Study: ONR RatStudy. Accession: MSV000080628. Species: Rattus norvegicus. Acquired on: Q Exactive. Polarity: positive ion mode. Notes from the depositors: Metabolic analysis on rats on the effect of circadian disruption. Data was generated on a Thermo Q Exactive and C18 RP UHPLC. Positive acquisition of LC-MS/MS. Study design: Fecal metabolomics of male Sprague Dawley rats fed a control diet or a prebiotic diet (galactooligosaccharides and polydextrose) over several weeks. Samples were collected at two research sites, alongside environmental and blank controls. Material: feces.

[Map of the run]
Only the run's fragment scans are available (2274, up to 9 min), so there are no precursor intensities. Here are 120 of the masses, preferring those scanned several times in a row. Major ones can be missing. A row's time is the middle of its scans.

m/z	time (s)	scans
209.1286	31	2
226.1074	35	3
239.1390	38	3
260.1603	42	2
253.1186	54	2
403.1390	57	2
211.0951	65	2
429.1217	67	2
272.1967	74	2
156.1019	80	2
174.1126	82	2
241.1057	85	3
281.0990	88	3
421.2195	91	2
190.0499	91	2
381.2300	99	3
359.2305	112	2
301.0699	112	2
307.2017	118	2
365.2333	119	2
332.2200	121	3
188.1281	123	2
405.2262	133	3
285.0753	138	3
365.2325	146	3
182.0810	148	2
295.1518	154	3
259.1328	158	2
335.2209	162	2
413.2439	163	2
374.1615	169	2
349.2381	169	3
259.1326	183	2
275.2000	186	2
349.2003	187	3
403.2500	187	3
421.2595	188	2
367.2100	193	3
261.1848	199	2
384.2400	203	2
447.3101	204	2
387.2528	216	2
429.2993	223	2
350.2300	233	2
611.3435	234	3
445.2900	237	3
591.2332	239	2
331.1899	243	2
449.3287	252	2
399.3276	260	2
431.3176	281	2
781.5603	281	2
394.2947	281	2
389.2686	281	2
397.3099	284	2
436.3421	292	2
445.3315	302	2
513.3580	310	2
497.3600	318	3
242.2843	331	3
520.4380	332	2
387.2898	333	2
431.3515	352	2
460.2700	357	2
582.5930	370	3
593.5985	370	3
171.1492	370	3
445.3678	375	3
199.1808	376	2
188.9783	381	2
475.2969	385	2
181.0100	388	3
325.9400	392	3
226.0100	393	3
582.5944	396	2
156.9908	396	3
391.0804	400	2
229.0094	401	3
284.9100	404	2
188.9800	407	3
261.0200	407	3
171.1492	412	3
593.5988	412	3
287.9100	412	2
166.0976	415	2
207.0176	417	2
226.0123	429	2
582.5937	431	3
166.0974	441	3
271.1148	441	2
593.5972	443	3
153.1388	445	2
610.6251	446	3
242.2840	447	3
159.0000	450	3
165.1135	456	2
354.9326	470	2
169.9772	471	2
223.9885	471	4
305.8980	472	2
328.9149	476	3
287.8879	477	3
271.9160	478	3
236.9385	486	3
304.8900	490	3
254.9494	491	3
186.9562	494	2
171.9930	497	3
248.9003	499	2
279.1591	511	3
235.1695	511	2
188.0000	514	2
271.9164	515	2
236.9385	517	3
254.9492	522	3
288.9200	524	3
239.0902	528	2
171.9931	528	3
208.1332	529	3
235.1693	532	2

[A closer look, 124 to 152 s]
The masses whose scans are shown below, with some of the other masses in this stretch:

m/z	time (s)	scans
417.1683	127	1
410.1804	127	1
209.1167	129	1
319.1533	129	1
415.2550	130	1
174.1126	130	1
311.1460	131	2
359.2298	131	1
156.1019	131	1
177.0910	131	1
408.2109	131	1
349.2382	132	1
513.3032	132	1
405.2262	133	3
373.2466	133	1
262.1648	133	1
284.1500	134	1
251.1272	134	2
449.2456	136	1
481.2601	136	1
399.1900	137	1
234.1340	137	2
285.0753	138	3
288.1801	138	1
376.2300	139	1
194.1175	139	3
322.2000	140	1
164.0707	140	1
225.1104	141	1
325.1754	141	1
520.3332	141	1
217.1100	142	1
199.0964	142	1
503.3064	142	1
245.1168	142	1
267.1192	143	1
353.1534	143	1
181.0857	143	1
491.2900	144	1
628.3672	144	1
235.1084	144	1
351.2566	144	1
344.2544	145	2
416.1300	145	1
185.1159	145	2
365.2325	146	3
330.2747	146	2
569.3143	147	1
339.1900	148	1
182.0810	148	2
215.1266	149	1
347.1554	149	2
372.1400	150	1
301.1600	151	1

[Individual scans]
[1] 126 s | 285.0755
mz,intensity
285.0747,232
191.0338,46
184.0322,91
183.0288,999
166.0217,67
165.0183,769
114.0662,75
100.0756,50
Ion C16H13O5+, likely [M+H]+ of C16H12O5; structure open.
Peaks:
- 285.0747 = C16H13O5+ precursor
- 191.0338 = C10H7O4+ (C6H6O lost)
- 183.0288 = C8H7O5+ (C8H6 lost)
- 165.0183 = C8H5O4+ (C8H8O lost)

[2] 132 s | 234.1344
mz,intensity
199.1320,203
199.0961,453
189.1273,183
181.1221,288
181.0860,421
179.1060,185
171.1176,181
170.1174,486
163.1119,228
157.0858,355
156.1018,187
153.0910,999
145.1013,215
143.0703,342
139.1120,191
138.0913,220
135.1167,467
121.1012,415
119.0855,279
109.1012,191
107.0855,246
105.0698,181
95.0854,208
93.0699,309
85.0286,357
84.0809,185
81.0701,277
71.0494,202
Ion formula C10H20NO5+; adduct and structure open. A better scan would help confirm this.
Peaks:
- 199.0961 = C10H15O4+ (H2O + NH3 lost)
- 181.0860 = C10H13O3+ (2 H2O + NH3 lost)
- 170.1174 = C9H16NO2+ (CH2O2 + H2O lost)
- 157.0858 = C8H13O3+ (C2H7NO2 lost)
- 156.1018 = C8H14NO2+ (C2H6O3 lost)
- 153.0910 = C9H13O2+
- 143.0703 = C7H11O3+ (C3H9NO2 lost)
- 139.1120 = C9H15O+ (CH5NO4 lost)
- 119.0855 = C9H11+
- 109.1012 = C8H13+ (C2H7NO5 lost)
- 107.0855 = C8H11+
- 105.0698 = C8H9+
- 95.0854 = C7H11+ (C3H9NO5 lost)
- 93.0699 = C7H9+
- 85.0286 = C4H5O2+ (C6H15NO3 lost)
- 81.0701 = C6H9+ (C4H11NO5 lost)
- 71.0494 = C4H7O+ (C6H13NO4 lost)

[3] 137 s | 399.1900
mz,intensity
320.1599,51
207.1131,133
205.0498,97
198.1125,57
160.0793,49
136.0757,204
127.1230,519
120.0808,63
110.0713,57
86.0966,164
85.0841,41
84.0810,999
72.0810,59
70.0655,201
Ion C22H27N2O5+, likely [M+H]+ of C22H26N2O5; structure open.
Peaks:
- 207.1131 = C11H15N2O2+ (C11H12O3 lost)
- 205.0498 = C11H9O4+ (C11H18N2O lost)
- 198.1125 = C10H16NO3+
- 136.0757 = C8H10NO+
- 127.1230 = C7H15N2+
- 120.0808 = C8H10N+
- 86.0966 = C5H12N+
- 84.0810 = C5H10N+
- 72.0810 = C4H10N+
- 70.0655 = C4H8N+
Candidates for C22H26N2O5 [M+H]+, with the chance of each:
- CN1CCN(CCOc2cc(O)c3c(c2)OC(c2ccc(O)cc2)CC3=O)CC1 (in silico): 0.16
- not listed: 0.84

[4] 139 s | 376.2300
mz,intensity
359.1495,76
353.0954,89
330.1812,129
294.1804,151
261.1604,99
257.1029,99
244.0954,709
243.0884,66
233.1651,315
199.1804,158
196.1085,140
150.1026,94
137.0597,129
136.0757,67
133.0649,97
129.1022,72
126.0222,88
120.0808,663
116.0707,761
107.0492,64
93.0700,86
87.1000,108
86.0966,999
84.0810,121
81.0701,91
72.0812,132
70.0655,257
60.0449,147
Fragments with one fitting formula: 120.0808 C8H10N+, 116.0707 C5H10NO2+, 93.0700 C7H9+, 86.0966 C5H12N+, 84.0810 C5H10N+, 81.0701 C6H9+, 72.0812 C4H10N+, 70.0655 C4H8N+, 60.0449 C2H6NO+. No formula scored well. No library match.

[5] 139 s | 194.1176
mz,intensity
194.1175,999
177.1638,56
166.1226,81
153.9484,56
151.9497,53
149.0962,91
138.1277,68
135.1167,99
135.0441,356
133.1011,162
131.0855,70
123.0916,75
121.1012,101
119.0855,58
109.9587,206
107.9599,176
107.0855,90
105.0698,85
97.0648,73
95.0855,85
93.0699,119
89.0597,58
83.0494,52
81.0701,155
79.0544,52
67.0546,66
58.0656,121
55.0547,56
Ion C11H16NO2+, likely [M+H]+ of C11H15NO2; structure open.
Peaks:
- 194.1175 = C11H16NO2+ precursor
- 166.1226 = C10H16NO+ (CO lost)
- 149.0962 = C10H13O+ (CH3NO lost)
- 138.1277 = C9H16N+ (C2O2 lost)
- 135.1167 = C10H15+ (CHNO2 lost)
- 135.0441 = C8H7O2+ (C3H9N lost)
- 131.0855 = C10H11+ (CH5NO2 lost)
- 119.0855 = C9H11+ (C2H5NO2 lost)
- 107.0855 = C8H11+ (C3H5NO2 lost)
- 105.0698 = C8H9+ (C3H7NO2 lost)
- 97.0648 = C6H9O+ (C5H7NO lost)
- 95.0855 = C7H11+ (C4H5NO2 lost)
- 93.0699 = C7H9+ (C4H7NO2 lost)
- 83.0494 = C5H7O+ (C6H9NO lost)
- 81.0701 = C6H9+ (C5H7NO2 lost)
- 79.0544 = C6H7+ (C5H9NO2 lost)
- 67.0546 = C5H7+ (C6H9NO2 lost)
- 58.0656 = C3H8N+ (C8H8O2 lost)
- 55.0547 = C4H7+ (C7H9NO2 lost)

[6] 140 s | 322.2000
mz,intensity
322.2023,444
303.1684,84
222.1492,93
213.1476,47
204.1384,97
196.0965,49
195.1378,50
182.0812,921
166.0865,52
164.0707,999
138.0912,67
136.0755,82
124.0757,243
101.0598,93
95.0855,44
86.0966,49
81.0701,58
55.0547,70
Ion C18H28NO4+, likely [M+H]+ of C18H27NO4; structure open.
Peaks:
- 322.2023 = C18H28NO4+ precursor
- 222.1492 = C13H20NO2+ (C5H8O2 lost)
- 213.1476 = C12H21O3+ (C6H7NO lost)
- 204.1384 = C13H18NO+ (C5H10O3 lost)
- 196.0965 = C10H14NO3+ (C8H14O lost)
- 195.1378 = C12H19O2+ (C6H9NO2 lost)
- 182.0812 = C9H12NO3+ (C9H16O lost)
- 166.0865 = C9H12NO2+ (C9H16O2 lost)
- 164.0707 = C9H10NO2+ (C9H18O2 lost)
- 138.0912 = C8H12NO+ (C10H16O3 lost)
- 136.0755 = C8H10NO+ (C10H18O3 lost)
- 124.0757 = C7H10NO+ (C11H18O3 lost)
- 101.0598 = C5H9O2+
- 95.0855 = C7H11+
- 86.0966 = C5H12N+
- 81.0701 = C6H9+
- 55.0547 = C4H7+

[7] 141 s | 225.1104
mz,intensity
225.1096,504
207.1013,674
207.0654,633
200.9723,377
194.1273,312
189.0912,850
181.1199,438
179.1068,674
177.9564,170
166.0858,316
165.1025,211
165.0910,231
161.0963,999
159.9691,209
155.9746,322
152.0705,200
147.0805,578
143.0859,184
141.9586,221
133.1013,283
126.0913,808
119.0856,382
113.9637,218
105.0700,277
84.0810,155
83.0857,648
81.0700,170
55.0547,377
Losses from the precursor: CO2 to 181.1199. Fragments with one fitting formula: 119.0856 C9H11+, 105.0700 C8H9+, 84.0810 C5H10N+, 83.0857 C6H11+, 81.0700 C6H9+, 55.0547 C4H7+. No formula scored well. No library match.

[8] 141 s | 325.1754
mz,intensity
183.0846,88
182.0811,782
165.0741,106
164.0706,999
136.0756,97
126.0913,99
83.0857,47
Ion formula probably C16H25N2O5+. The call may need more than this one scan.
Peaks:
- 182.0811 = C9H12NO3+ (C7H13NO2 lost)
- 164.0706 = C9H10NO2+ (C7H15NO3 lost)
- 136.0756 = C8H10NO+ (C8H15NO4 lost)
- 126.0913 = C7H12NO+ (C9H13NO4 lost)
- 83.0857 = C6H11+

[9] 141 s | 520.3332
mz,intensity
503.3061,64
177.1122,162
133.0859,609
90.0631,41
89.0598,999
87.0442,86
C22H46O12, seen as [M+NH4]+. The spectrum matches undecaethylene glycol, OCCOCCOCCOCCOCCOCCOCCOCCOCCOCCOCCO (MSI level 2).
Peaks:
- 503.3061 = C22H47O12+ (NH3 lost)
- 177.1122 = C8H17O4+ (*CCOCCOCCOCCO)
- 89.0598 = C4H9O2+ (*CCOCCO)
- 87.0442 = C4H7O2+

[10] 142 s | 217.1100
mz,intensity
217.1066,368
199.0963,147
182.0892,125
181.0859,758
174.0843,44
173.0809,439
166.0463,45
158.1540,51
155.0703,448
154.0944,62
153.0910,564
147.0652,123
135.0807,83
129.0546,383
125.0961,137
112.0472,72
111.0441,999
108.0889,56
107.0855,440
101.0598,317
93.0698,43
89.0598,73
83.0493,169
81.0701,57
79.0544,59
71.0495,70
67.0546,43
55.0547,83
Fragments with one fitting formula: 107.0855 C8H11+, 81.0701 C6H9+, 79.0544 C6H7+, 71.0495 C4H7O+, 55.0547 C4H7+. No formula scored well. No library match.

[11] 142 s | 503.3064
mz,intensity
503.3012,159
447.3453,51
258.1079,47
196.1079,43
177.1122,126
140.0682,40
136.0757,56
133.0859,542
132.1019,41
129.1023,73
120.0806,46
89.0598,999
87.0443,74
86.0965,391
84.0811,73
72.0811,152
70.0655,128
Comes out with scan 9, and the two masses fit one molecule, C22H46O12, as [M+NH4]+ there and [M+H]+ here. From this scan alone: Fragments with one fitting formula: 89.0598 C4H9O2+, 87.0443 C4H7O2+, 86.0965 C5H12N+, 84.0811 C5H10N+, 72.0811 C4H10N+, 70.0655 C4H8N+. No formula scored well. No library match.

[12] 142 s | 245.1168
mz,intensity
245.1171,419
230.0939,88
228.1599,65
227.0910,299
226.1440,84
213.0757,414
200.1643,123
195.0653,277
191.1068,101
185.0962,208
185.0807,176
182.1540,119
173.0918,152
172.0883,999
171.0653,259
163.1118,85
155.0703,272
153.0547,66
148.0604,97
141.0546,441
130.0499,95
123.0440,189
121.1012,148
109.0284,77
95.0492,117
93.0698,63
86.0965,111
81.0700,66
Losses from the precursor: C2H4O2 to 185.0962. Fragments with one fitting formula: 93.0698 C7H9+, 86.0965 C5H12N+, 81.0700 C6H9+. No formula scored well. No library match.

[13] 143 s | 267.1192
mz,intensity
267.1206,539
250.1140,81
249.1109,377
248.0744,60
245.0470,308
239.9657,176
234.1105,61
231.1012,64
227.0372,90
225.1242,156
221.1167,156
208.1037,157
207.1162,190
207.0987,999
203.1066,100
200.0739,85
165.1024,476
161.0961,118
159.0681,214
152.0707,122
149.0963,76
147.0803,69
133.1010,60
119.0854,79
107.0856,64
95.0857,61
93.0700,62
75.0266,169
Ion formula probably C12H20NaO5+.

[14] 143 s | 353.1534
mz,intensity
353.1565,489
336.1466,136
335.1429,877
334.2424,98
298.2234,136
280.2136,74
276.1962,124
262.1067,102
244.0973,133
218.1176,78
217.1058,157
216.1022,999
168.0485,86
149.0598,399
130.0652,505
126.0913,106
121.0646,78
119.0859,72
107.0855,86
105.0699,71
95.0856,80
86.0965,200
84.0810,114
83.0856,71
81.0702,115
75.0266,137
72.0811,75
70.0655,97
Losses from the precursor: H2O to 335.1429. Fragments with one fitting formula: 130.0652 C9H8N+, 119.0859 C9H11+, 107.0855 C8H11+, 105.0699 C8H9+, 95.0856 C7H11+, 86.0965 C5H12N+, 84.0810 C5H10N+, 83.0856 C6H11+, 81.0702 C6H9+, 72.0811 C4H10N+, 70.0655 C4H8N+. Ranked ion formulas (unconfirmed): C17H25N2O4S+, score 0.37. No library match.

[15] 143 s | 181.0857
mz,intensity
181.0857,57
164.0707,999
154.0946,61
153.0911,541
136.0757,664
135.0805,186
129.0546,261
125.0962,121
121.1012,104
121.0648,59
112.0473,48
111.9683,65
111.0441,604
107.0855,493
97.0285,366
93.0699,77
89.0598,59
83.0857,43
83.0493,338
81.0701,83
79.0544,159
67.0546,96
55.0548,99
Ion formula probably C10H13O3+.
Peaks:
- 181.0857 = C10H13O3+ precursor
- 153.0911 = C9H13O2+ (CO lost)
- 135.0805 = C9H11O+ (CH2O2 lost)
- 129.0546 = C6H9O3+ (C4H4 lost)
- 125.0962 = C8H13O+ (C2O2 lost)
- 121.0648 = C8H9O+ (C2H4O2 lost)
- 111.0441 = C6H7O2+ (C4H6O lost)
- 107.0855 = C8H11+ (C2H2O3 lost)
- 97.0285 = C5H5O2+ (C5H8O lost)
- 93.0699 = C7H9+ (C3H4O3 lost)
- 89.0598 = C4H9O2+ (C6H4O lost)
- 83.0857 = C6H11+ (C4H2O3 lost)
- 83.0493 = C5H7O+ (C5H6O2 lost)
- 81.0701 = C6H9+ (C4H4O3 lost)
- 79.0544 = C6H7+ (C4H6O3 lost)
- 67.0546 = C5H7+ (C5H6O3 lost)
- 55.0548 = C4H7+ (C6H6O3 lost)

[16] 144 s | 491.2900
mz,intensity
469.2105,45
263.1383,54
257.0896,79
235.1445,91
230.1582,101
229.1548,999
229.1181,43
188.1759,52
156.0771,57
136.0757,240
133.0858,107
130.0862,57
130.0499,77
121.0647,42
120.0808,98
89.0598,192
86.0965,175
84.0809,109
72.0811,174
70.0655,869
Ion formula probably C25H39N4O6+. A better scan would help confirm this.
Peaks:
- 263.1383 = C14H19N2O3+
- 235.1445 = C13H19N2O2+
- 229.1548 = C11H21N2O3+
- 229.1181 = C10H17N2O4+
- 188.1759 = C9H22N3O+
- 156.0771 = C6H10N3O2+
- 136.0757 = C8H10NO+
- 130.0862 = C6H12NO2+
- 130.0499 = C5H8NO3+
- 121.0647 = C8H9O+
- 120.0808 = C8H10N+
- 86.0965 = C5H12N+
- 84.0809 = C5H10N+
- 72.0811 = C4H10N+
- 70.0655 = C4H8N+

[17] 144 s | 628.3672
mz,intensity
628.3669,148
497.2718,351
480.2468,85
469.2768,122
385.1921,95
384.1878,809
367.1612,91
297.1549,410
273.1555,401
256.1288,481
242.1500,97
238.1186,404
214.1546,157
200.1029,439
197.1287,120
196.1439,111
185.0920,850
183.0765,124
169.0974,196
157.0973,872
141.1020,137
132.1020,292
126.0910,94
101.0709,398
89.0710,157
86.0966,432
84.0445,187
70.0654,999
Ion C28H50N7O9+, likely [M+H]+ of C28H49N7O9; structure open. Likely class: Polypeptides.
Peaks:
- 628.3669 = C28H50N7O9+ precursor
- 384.1878 = C16H26N5O6+
- 367.1612 = C16H23N4O6+
- 273.1555 = C11H21N4O4+
- 242.1500 = C11H20N3O3+
- 238.1186 = C11H16N3O3+
- 214.1546 = C10H20N3O2+
- 200.1029 = C8H14N3O3+
- 197.1287 = C10H17N2O2+
- 196.1439 = C10H18N3O+
- 185.0920 = C8H13N2O3+
- 183.0765 = C8H11N2O3+
- 169.0974 = C8H13N2O2+
- 157.0973 = C7H13N2O2+
- 141.1020 = C7H13N2O+
- 132.1020 = C6H14NO2+
- 126.0910 = C7H12NO+
- 101.0709 = C4H9N2O+
- 89.0710 = C3H9N2O+
- 86.0966 = C5H12N+
- 84.0445 = C4H6NO+
- 70.0654 = C4H8N+

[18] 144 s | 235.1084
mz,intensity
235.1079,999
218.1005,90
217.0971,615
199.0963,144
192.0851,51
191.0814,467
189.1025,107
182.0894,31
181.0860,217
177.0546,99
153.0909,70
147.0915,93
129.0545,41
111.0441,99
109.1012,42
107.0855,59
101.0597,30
Ion C12H15N2O3+, likely [M+H]+ of C12H14N2O3; structure open.
Peaks:
- 235.1079 = C12H15N2O3+ precursor
- 217.0971 = C12H13N2O2+ (H2O lost)
- 191.0814 = C10H11N2O2+ (C2H4O lost)
- 189.1025 = C11H13N2O+ (CH2O2 lost)
- 181.0860 = C10H13O3+ (C2H2N2 lost)
- 177.0546 = C10H9O3+ (C2H6N2 lost)
- 153.0909 = C9H13O2+ (C3H2N2O lost)
- 147.0915 = C9H11N2+ (C3H4O3 lost)
- 129.0545 = C6H9O3+ (C6H6N2 lost)
- 111.0441 = C6H7O2+ (C6H8N2O lost)
- 109.1012 = C8H13+ (C4H2N2O3 lost)
- 107.0855 = C8H11+ (C4H4N2O3 lost)
- 101.0597 = C5H9O2+ (C7H6N2O lost)
Candidates for C12H14N2O3 [M+H]+, with the chance of each:
- 4-(2-hydroxyethyl)-6,7-dimethyl-1H-quinoxaline-2,3-dione, Cc1cc2[nH]c(=O)c(=O)n(CCO)c2cc1C: 0.27
- not listed: 0.73

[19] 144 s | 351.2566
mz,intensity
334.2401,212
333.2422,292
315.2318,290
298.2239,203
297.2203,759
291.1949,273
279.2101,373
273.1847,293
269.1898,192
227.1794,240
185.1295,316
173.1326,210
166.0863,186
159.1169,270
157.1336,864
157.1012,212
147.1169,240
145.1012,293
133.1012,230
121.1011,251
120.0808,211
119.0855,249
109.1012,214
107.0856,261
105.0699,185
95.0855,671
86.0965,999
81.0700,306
Fragments with one fitting formula: 173.1326 C13H17+, 159.1169 C12H15+, 147.1169 C11H15+, 145.1012 C11H13+, 120.0808 C8H10N+, 119.0855 C9H11+, 109.1012 C8H13+, 107.0856 C8H11+, 105.0699 C8H9+, 95.0855 C7H11+, 86.0965 C5H12N+, 81.0700 C6H9+. No formula scored well. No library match.

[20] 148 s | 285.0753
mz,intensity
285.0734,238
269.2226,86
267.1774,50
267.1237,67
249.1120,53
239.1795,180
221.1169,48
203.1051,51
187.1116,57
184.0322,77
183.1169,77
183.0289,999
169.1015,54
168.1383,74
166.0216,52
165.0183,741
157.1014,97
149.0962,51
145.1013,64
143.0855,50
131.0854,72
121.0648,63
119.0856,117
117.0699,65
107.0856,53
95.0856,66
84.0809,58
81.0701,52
Ion C16H13O5+, likely [M+H]+ of C16H12O5; structure open.
Peaks:
- 285.0734 = C16H13O5+ precursor
- 183.0289 = C8H7O5+ (C8H6 lost)
- 169.1015 = C13H13+ (C3O5 lost)
- 165.0183 = C8H5O4+ (C8H8O lost)
- 121.0648 = C8H9O+ (C8H4O4 lost)
- 117.0699 = C9H9+ (C7H4O5 lost)

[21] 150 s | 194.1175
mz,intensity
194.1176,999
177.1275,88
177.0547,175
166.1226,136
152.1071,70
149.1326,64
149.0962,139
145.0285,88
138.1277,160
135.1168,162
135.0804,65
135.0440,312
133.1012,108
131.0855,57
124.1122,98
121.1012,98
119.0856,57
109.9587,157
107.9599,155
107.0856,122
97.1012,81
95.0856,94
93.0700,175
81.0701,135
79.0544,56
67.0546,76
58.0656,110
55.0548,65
Ion formula probably C11H16NO2+.
Peaks:
- 194.1176 = C11H16NO2+ precursor
- 166.1226 = C10H16NO+ (CO lost)
- 152.1071 = C9H14NO+ (C2H2O lost)
- 149.0962 = C10H13O+ (CH3NO lost)
- 138.1277 = C9H16N+ (C2O2 lost)
- 135.1168 = C10H15+ (CHNO2 lost)
- 135.0804 = C9H11O+ (C2H5NO lost)
- 135.0440 = C8H7O2+ (C3H9N lost)
- 131.0855 = C10H11+ (CH5NO2 lost)
- 124.1122 = C8H14N+ (C3H2O2 lost)
- 119.0856 = C9H11+ (C2H5NO2 lost)
- 107.0856 = C8H11+ (C3H5NO2 lost)
- 97.1012 = C7H13+ (C4H3NO2 lost)
- 95.0856 = C7H11+ (C4H5NO2 lost)
- 93.0700 = C7H9+ (C4H7NO2 lost)
- 81.0701 = C6H9+ (C5H7NO2 lost)
- 79.0544 = C6H7+ (C5H9NO2 lost)
- 67.0546 = C5H7+ (C6H9NO2 lost)
- 58.0656 = C3H8N+ (C8H8O2 lost)
- 55.0548 = C4H7+ (C7H9NO2 lost)

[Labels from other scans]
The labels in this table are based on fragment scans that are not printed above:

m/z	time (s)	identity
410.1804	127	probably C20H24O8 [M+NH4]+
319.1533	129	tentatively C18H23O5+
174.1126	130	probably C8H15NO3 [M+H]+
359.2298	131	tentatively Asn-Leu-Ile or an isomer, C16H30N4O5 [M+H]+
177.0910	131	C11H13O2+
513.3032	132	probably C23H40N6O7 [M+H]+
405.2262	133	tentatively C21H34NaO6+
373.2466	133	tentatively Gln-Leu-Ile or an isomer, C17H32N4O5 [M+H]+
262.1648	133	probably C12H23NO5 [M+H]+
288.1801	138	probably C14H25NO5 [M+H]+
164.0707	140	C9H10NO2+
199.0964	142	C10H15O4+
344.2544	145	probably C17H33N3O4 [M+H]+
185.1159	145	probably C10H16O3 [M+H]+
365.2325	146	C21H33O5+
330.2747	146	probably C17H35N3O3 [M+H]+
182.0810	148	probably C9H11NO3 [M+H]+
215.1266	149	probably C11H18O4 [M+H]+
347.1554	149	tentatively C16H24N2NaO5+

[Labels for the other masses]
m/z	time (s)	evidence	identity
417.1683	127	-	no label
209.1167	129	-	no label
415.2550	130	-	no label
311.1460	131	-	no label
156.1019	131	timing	probably [M+H-H2O]+ of the molecule that gives 174.1126 (C8H15NO3)
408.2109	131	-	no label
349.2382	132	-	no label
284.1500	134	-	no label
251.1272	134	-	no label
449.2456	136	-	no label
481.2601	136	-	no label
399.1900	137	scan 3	probably C22H26N2O5 [M+H]+
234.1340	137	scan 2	probably C10H20NO5+
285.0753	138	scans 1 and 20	probably C16H12O5 [M+H]+
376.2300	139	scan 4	no label
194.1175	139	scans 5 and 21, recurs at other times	probably C11H15NO2 [M+H]+ (perhaps background, or a peak's tail)
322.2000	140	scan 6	probably C18H27NO4 [M+H]+
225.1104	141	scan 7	no label
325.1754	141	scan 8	tentatively C16H25N2O5+
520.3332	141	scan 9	putatively undecaethylene glycol, C22H46O12 [M+NH4]+, usually a lab contaminant
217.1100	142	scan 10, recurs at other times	no label (perhaps background, or a peak's tail)
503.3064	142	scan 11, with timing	probably [M+H]+ of the molecule that gives 520.3332 (putatively undecaethylene glycol), usually a lab contaminant
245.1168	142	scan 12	no label
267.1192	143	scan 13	tentatively C12H20NaO5+
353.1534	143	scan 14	no label
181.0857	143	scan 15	tentatively C10H13O3+
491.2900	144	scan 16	tentatively C25H39N4O6+
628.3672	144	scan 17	probably C28H49N7O9 [M+H]+
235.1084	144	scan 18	probably C12H14N2O3 [M+H]+
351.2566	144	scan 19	no label
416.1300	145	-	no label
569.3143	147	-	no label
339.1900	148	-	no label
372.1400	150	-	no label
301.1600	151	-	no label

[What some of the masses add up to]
- At 130 s, 2 masses probably come from one molecule, C8H15NO3: 174.1126 [M+H]+ and 156.1019 [M+H-H2O]+.
- At 141 s, 2 masses probably come from one molecule, putatively undecaethylene glycol (C22H46O12), usually a lab contaminant: 520.3332 [M+NH4]+ and 503.3064 [M+H]+.